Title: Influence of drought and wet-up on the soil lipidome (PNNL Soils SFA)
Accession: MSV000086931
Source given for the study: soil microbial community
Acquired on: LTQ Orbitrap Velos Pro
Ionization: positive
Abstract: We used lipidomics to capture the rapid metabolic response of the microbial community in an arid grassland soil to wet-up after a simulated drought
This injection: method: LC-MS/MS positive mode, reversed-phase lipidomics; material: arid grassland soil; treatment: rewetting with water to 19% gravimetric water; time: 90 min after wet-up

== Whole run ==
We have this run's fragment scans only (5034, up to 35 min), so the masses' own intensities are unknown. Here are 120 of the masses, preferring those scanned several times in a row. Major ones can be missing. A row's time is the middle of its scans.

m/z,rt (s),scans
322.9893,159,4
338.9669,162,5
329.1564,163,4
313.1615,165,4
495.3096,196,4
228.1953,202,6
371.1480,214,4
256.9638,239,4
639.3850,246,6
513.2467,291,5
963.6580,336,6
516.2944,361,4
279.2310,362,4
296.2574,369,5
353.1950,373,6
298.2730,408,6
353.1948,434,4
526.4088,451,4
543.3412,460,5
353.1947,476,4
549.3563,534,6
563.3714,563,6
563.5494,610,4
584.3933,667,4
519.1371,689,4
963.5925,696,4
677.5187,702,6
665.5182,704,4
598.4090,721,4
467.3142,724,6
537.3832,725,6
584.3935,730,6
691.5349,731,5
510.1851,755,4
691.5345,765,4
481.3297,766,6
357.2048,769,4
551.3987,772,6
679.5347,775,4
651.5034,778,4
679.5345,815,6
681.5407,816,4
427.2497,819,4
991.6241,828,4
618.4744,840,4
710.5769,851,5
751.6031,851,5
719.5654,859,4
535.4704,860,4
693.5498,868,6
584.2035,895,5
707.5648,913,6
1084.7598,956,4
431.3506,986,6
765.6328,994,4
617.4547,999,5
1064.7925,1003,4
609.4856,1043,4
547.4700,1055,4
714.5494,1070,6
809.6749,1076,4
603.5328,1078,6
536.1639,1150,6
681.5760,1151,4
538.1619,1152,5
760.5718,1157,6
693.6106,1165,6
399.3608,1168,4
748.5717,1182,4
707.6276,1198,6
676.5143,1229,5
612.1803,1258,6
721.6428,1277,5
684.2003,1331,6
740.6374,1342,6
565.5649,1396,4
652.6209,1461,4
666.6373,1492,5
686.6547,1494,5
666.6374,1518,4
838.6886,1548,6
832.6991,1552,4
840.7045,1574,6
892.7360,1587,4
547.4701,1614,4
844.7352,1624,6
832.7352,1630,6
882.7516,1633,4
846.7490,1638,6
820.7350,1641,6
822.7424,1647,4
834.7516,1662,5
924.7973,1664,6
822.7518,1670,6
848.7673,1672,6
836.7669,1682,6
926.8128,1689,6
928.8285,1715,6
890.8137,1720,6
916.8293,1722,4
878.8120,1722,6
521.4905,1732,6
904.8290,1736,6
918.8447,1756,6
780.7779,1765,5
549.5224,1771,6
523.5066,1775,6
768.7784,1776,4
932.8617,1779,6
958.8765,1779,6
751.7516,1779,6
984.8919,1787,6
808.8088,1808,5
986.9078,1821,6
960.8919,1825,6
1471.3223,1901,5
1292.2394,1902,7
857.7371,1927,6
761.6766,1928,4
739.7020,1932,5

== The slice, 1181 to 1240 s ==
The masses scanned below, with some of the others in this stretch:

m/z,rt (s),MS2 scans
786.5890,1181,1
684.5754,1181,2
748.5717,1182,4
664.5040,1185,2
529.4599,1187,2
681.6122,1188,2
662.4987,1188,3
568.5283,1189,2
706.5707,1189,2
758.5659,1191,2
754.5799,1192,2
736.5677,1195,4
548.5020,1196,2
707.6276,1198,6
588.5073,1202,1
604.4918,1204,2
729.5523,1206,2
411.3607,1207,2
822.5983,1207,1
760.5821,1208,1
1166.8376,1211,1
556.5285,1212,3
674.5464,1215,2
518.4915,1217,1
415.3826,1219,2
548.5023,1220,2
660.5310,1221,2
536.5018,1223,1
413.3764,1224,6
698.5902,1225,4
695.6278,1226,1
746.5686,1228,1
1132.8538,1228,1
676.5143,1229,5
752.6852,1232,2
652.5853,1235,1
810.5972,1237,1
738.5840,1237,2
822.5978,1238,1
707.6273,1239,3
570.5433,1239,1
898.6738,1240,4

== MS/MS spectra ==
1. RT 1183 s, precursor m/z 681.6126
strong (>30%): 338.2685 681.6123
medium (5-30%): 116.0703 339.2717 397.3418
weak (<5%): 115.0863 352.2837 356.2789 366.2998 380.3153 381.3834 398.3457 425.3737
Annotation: Ion formula probably C41H81N2O5+. Estimated probability 0.53.
Candidates for C41H80N2O5 [M+H]+, with the chance of each: CCCCCCCCCCCCCCCCCC(=O)OC(CCCCCCCCC)CCCCCCCC(=O)NC(CCCN)C(=O)O: 24%; CCCCCCCCCCCCCCCCCC(=O)OC(CCCCCCCCCCCCCCC)CC(=O)NC(CCCN)C(=O)O: 11%; 5-amino-2-(9-hexadecanoyloxyicosanoylamino)pentanoic acid, CCCCCCCCCCCCCCCC(=O)OC(CCCCCCCCCCC)CCCCCCCC(=O)NC(CCCN)C(=O)O: 6%; something else: 59%
Peak formulas, by exact mass: 115.0863: C5H11N2O+; 116.0703: C5H10NO2+; 338.2685: C20H36NO3+; 352.2837: C21H38NO3+; 356.2789: C20H38NO4+; 366.2998: C22H40NO3+; 380.3153: C23H42NO3+; 397.3418: C23H45N2O3+; 681.6123: precursor

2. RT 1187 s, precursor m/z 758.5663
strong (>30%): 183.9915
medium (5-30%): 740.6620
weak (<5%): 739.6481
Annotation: Ion formula probably C42H81NO8P+. Estimated probability 0.82.
Peak formulas, by exact mass: 183.9915: C7H5O4P+•

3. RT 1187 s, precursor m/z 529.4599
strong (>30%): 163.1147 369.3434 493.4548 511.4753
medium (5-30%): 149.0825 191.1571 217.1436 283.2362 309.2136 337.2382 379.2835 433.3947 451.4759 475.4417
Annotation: Ion formula C35H61O3+; adduct and structure open. This scan alone may not settle the call. Much of the strong signal is not assigned to this ion.

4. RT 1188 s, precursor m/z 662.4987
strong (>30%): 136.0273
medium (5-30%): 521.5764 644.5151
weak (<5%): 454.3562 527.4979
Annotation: Likely inorganic or metal-containing ion. This scan alone may not settle the call. Estimated probability 0.78.

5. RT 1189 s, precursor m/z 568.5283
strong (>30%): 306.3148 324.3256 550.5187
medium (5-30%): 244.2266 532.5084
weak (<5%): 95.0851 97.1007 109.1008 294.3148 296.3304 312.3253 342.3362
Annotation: A weak lead: Cer 35:1;O3, C35H69NO4, [M+H]+. Estimated probability 0.56.
Peak formulas, by exact mass: 244.2266: C14H30NO2+; 306.3148: C21H40N+; 324.3256: C21H42NO+; 532.5084: C35H66NO2+; 550.5187: C35H68NO3+

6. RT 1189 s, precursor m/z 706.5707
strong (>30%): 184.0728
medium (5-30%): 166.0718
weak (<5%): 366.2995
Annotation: Level 3: PC O-31:0 | C39H80NO7P | [M+H]+.
Peak formulas, by exact mass: 184.0728: C5H15NO4P+; 366.2995: C22H40NO3+

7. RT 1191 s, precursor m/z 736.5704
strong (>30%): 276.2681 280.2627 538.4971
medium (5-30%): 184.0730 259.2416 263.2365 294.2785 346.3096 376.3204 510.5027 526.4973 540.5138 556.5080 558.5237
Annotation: Likely formula C43H77NO8 ([M+H]+, ion C43H78NO8+). Estimated probability 0.90.
Peak formulas, by exact mass: 259.2416: C19H31+; 263.2365: C18H31O+; 276.2681: C19H34N+; 280.2627: C18H34NO+; 294.2785: C19H36NO+; 346.3096: C23H40NO+; 376.3204: C24H42NO2+; 510.5027: C36H64N+; 526.4973: C36H64NO+; 538.4971: C37H64NO+; 540.5138: C37H66NO+; 556.5080: C37H66NO2+; 558.5237: C37H68NO2+

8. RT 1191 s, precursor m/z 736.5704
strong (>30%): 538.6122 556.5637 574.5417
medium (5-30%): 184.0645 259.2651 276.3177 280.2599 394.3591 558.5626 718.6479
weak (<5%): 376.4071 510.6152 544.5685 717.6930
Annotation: Ion formula C43H78NO8+; adduct and structure open. This scan alone may not settle the call.

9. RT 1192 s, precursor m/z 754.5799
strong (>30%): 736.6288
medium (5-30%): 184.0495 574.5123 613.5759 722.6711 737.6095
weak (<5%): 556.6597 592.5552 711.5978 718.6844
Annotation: Ion formula probably C43H80NO9+. Another ion of the same compound would help confirm this. Much of the strong signal is not assigned to this ion.

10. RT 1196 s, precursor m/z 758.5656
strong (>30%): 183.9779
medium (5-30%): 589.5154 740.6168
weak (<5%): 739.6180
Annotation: A weak lead: PC 34:2, C42H80NO8P, [M+H]+. This scan alone may not settle the call. Estimated probability 0.70.
Peak formulas, by exact mass: 589.5154: C38H69O4+

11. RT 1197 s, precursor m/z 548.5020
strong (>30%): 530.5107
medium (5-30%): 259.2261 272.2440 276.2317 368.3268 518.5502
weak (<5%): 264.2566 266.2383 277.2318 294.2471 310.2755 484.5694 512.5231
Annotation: Ion formula C35H66NO3+; adduct and structure open. This scan alone may not settle the call. Much of the strong signal is not assigned to this ion.

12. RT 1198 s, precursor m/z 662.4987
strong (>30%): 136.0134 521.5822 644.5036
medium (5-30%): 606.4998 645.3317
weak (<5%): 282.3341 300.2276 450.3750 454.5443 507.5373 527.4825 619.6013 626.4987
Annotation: Likely inorganic or metal-containing ion. This scan alone may not settle the call. Estimated probability 0.78.

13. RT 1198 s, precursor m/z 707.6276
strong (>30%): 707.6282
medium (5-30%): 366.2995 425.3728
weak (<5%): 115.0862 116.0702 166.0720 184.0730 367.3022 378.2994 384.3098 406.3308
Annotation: Candidate ion formulas, none certain: C43H83N2O5+, score 0.75. Assuming C43H83N2O5+: fragment formulas: 425.3728 C25H49N2O3+, 406.3308 C25H44NO3+, 384.3098 C22H42NO4+, 378.2994 C23H40NO3+, 366.2995 C22H40NO3+, 116.0702 C5H10NO2+. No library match.

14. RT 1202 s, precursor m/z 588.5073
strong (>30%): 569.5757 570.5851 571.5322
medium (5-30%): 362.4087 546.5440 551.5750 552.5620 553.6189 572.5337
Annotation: Likely inorganic or metal-containing ion. Estimated probability 0.80.

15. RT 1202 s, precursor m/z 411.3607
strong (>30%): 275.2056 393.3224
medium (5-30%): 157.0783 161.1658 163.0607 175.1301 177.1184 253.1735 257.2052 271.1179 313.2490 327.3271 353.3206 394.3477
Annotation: Ion formula probably C29H47O+. This scan alone may not settle the call. Much of the strong signal is not assigned to this ion.

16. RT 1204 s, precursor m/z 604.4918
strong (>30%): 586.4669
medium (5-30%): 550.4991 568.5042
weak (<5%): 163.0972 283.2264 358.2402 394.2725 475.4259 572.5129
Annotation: Ion formula C37H66NO5+; adduct and structure open. This scan alone may not settle the call. Much of the strong signal is not assigned to this ion.

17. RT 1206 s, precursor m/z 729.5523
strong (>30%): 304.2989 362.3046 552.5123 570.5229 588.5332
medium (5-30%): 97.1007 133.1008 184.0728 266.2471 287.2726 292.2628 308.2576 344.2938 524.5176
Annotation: Ion formula C40H78N2O7P+; adduct and structure open. Estimated probability 0.97. Class: Organic phosphoric acids and derivatives.
Peak formulas, by exact mass: 97.1007: C7H13+; 133.1008: C10H13+; 184.0728: C5H15NO4P+; 266.2471: C17H32NO+; 287.2726: C21H35+; 292.2628: C19H34NO+; 304.2989: C21H38N+; 308.2576: C19H34NO2+; 344.2938: C23H38NO+; 362.3046: C23H40NO2+; 524.5176: C37H66N+; 552.5123: C38H66NO+; 570.5229: C38H68NO2+; 588.5332: C38H70NO3+

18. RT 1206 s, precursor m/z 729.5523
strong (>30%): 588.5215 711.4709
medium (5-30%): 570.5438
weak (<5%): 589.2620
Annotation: A weak lead: PE-Cer 38:3;O3, C40H77N2O7P, [M+H]+. This scan alone may not settle the call. Estimated probability 0.55.
Peak formulas, by exact mass: 570.5438: C35H72NO4+

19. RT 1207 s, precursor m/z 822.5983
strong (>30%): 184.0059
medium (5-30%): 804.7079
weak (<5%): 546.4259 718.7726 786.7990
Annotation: Ion formula probably C47H85NO8P+. Estimated probability 0.61.

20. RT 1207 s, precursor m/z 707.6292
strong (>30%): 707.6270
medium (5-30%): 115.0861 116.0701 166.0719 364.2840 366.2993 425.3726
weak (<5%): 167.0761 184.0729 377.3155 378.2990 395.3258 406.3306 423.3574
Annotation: Ion formula probably C43H83N2O5+. Estimated probability 0.56.
Candidates for C43H82N2O5 [M+H]+, with the chance of each: CCCCCCCCC=CCCCCCCCC(=O)OC(CCCCCCCCCCC)CCCCCCCC(=O)NC(CCCN)C(=O)O: 41%; CCCCCCCCC=CC(CCCCCCC(=O)NC(CCCN)C(=O)O)OC(=O)CCCCCCCCCCCCCCCCCCC: 5%; something else: 54%
Peak formulas, by exact mass: 115.0861: C5H11N2O+; 116.0701: C5H10NO2+; 364.2840: C22H38NO3+; 366.2993: C22H40NO3+; 377.3155: C23H41N2O2+; 378.2990: C23H40NO3+; 395.3258: C23H43N2O3+; 406.3306: C25H44NO3+; 423.3574: C25H47N2O3+; 425.3726: C25H49N2O3+; 707.6270: precursor

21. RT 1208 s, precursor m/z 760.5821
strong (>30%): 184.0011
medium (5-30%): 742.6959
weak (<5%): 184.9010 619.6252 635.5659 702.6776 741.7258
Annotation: Ion formula probably C42H83NO8P+. This scan alone may not settle the call.

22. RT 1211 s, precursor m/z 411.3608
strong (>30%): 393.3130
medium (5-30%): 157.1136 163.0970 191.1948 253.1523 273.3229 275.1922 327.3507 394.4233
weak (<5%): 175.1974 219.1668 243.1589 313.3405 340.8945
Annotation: Ion formula probably C29H47O+. This scan alone may not settle the call.

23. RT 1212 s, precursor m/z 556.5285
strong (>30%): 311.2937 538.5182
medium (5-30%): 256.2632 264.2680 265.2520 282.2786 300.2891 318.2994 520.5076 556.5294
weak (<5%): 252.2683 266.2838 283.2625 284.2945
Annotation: Likely formula C34H69NO4 ([M+H]+, ion C34H70NO4+). Estimated probability 0.75.
Peak formulas, by exact mass: 256.2632: C16H34NO+; 264.2680: C18H34N+; 265.2520: C18H33O+; 282.2786: C18H36NO+; 284.2945: C18H38NO+; 300.2891: C18H38NO2+; 311.2937: C20H39O2+; 318.2994: C18H40NO3+; 520.5076: C34H66NO2+; 538.5182: C34H68NO3+; 556.5294: precursor

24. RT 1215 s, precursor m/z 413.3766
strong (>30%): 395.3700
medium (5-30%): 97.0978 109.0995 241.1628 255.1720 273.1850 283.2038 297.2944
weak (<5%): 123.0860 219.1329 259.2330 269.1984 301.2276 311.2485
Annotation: Ion formula probably C29H49O+.

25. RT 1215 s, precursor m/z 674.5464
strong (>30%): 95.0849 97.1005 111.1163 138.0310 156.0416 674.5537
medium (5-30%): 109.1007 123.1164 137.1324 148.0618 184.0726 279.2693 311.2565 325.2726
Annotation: Likely formula C38H76NO6P ([M+H]+, ion C38H77NO6P+). Estimated probability 0.80.
Peak formulas, by exact mass: 95.0849: C7H11+; 97.1005: C7H13+; 109.1007: C8H13+; 111.1163: C8H15+; 123.1164: C9H15+; 137.1324: C10H17+; 138.0310: C3H9NO3P+; 156.0416: C3H11NO4P+; 184.0726: C5H15NO4P+; 311.2565: C19H35O3+; 325.2726: C20H37O3+; 674.5537: precursor

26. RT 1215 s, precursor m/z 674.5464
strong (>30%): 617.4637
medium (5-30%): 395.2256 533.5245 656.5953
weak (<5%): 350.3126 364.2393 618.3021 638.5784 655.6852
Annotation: Ion formula probably C38H77NO6P+. This scan alone may not settle the call. Much of the strong signal is not assigned to this ion.

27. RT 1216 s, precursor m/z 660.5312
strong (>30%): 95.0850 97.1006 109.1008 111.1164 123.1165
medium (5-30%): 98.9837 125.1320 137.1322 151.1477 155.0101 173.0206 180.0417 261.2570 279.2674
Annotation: Ion formula probably C37H75NO6P+. Estimated probability 0.87. Class: Glycerophospholipids.
Peak formulas, by exact mass: 95.0850: C7H11+; 97.1006: C7H13+; 98.9837: H4O4P+; 109.1008: C8H13+; 111.1164: C8H15+; 123.1165: C9H15+; 125.1320: C9H17+; 137.1322: C10H17+; 151.1477: C11H19+; 155.0101: C3H8O5P+; 173.0206: C3H10O6P+; 180.0417: C5H11NO4P+; 261.2570: C19H33+; 279.2674: C19H35O+

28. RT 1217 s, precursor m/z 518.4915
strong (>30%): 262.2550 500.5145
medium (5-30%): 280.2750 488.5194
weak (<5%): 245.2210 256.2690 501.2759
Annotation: Ion formula C34H64NO2+; adduct and structure open. This scan alone may not settle the call. Much of the strong signal is not assigned to this ion.

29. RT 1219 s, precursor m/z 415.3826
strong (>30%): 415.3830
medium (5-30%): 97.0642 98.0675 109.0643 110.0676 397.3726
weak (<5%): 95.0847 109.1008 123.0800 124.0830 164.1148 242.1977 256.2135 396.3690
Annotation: Mass differences fit H2O to 397.3726. Low-mass fragments fit 123.0800 C8H11O+, 109.1008 C8H13+, 109.0643 C7H9O+, 95.0847 C7H11+. No confident formula. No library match.

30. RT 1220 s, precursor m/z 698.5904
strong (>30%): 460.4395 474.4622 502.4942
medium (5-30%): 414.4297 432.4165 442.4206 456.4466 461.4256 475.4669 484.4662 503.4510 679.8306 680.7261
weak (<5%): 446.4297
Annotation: Ion formula C41H80NO7+; adduct and structure open. This scan alone may not settle the call.

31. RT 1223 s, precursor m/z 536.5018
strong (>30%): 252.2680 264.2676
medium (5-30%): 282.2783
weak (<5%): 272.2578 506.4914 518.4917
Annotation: Lipid: Cer 18:1;O2/16:1 (C34H65NO3, [M+H]+).
Peak formulas, by exact mass: 252.2680: C17H34N+; 264.2676: C18H34N+; 282.2783: C18H36NO+; 518.4917: C34H64NO2+

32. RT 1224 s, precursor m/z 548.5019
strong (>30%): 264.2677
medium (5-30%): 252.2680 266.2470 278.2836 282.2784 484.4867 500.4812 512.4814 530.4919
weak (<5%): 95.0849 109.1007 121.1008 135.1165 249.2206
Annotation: The fragments point to ceramide: Cer 18:1;O2/17:2, C35H65NO3, [M+H]+.
Peak formulas, by exact mass: 252.2680: C17H34N+; 264.2677: C18H34N+; 266.2470: C17H32NO+; 278.2836: C19H36N+; 282.2784: C18H36NO+; 484.4867: C34H62N+; 500.4812: C34H62NO+; 512.4814: C35H62NO+; 530.4919: C35H64NO2+

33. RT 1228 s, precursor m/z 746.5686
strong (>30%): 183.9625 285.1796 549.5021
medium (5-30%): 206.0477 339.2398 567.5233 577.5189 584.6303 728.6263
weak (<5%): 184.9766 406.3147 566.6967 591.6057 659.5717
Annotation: Ion formula probably C41H81NO8P+. This scan alone may not settle the call.

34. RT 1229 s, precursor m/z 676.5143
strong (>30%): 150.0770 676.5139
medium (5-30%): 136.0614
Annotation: Likely inorganic or metal-containing ion. This scan alone may not settle the call. Estimated probability 0.78.

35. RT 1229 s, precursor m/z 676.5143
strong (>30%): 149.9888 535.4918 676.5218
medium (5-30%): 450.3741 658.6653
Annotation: Likely inorganic or metal-containing ion. This scan alone may not settle the call. Estimated probability 0.78.

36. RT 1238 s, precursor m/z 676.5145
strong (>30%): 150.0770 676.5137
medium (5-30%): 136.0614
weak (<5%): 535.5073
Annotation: Likely inorganic or metal-containing ion. This scan alone may not settle the call. Estimated probability 0.78.

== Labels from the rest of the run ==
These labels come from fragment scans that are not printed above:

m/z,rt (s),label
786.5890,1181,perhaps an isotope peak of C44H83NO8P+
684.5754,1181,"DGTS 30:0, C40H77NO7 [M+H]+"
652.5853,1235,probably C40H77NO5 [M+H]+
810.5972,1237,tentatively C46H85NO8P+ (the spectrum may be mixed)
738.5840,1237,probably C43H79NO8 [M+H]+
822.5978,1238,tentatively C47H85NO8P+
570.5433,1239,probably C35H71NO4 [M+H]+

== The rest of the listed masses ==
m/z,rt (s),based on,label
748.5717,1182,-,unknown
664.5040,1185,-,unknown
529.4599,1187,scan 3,probably C35H61O3+ (the spectrum may be mixed)
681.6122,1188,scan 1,tentatively C41H81N2O5+
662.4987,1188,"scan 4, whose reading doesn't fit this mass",unknown
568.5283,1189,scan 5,"tentatively Cer 35:1;O3, C35H69NO4 [M+H]+"
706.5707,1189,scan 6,"PC O-31:0, C39H80NO7P [M+H]+"
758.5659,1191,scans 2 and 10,"tentatively PC 34:2, C42H80NO8P [M+H]+"
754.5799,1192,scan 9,tentatively C43H80NO9+ (the spectrum may be mixed)
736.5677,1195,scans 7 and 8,probably C43H77NO8 [M+H]+
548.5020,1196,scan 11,probably C35H66NO3+ (the spectrum may be mixed)
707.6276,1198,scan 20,tentatively C43H83N2O5+
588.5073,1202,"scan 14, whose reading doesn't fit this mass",unknown
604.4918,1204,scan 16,probably C37H66NO5+ (the spectrum may be mixed)
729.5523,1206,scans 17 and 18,"tentatively PE-Cer 38:3;O3, C40H77N2O7P [M+H]+"
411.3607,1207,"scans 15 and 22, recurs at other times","tentatively C29H47O+ (the spectrum may be mixed) (perhaps background, or a peak's tail)"
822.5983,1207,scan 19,tentatively C47H85NO8P+
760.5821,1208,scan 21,tentatively C42H83NO8P+
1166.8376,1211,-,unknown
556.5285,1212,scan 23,probably C34H69NO4 [M+H]+
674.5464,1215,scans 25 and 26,probably C38H76NO6P [M+H]+
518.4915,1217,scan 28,probably C34H64NO2+ (the spectrum may be mixed)
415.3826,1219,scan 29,unknown
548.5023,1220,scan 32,"Cer 18:1;O2/17:2, C35H65NO3 [M+H]+"
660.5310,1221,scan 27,tentatively C37H75NO6P+
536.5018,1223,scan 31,"Cer 18:1;O2/16:1, C34H65NO3 [M+H]+"
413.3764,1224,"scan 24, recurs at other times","tentatively C29H49O+ (perhaps background, or a peak's tail)"
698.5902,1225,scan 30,probably C41H80NO7+
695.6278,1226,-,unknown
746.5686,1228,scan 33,tentatively C41H81NO8P+
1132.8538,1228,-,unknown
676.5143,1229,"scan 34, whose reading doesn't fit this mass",unknown
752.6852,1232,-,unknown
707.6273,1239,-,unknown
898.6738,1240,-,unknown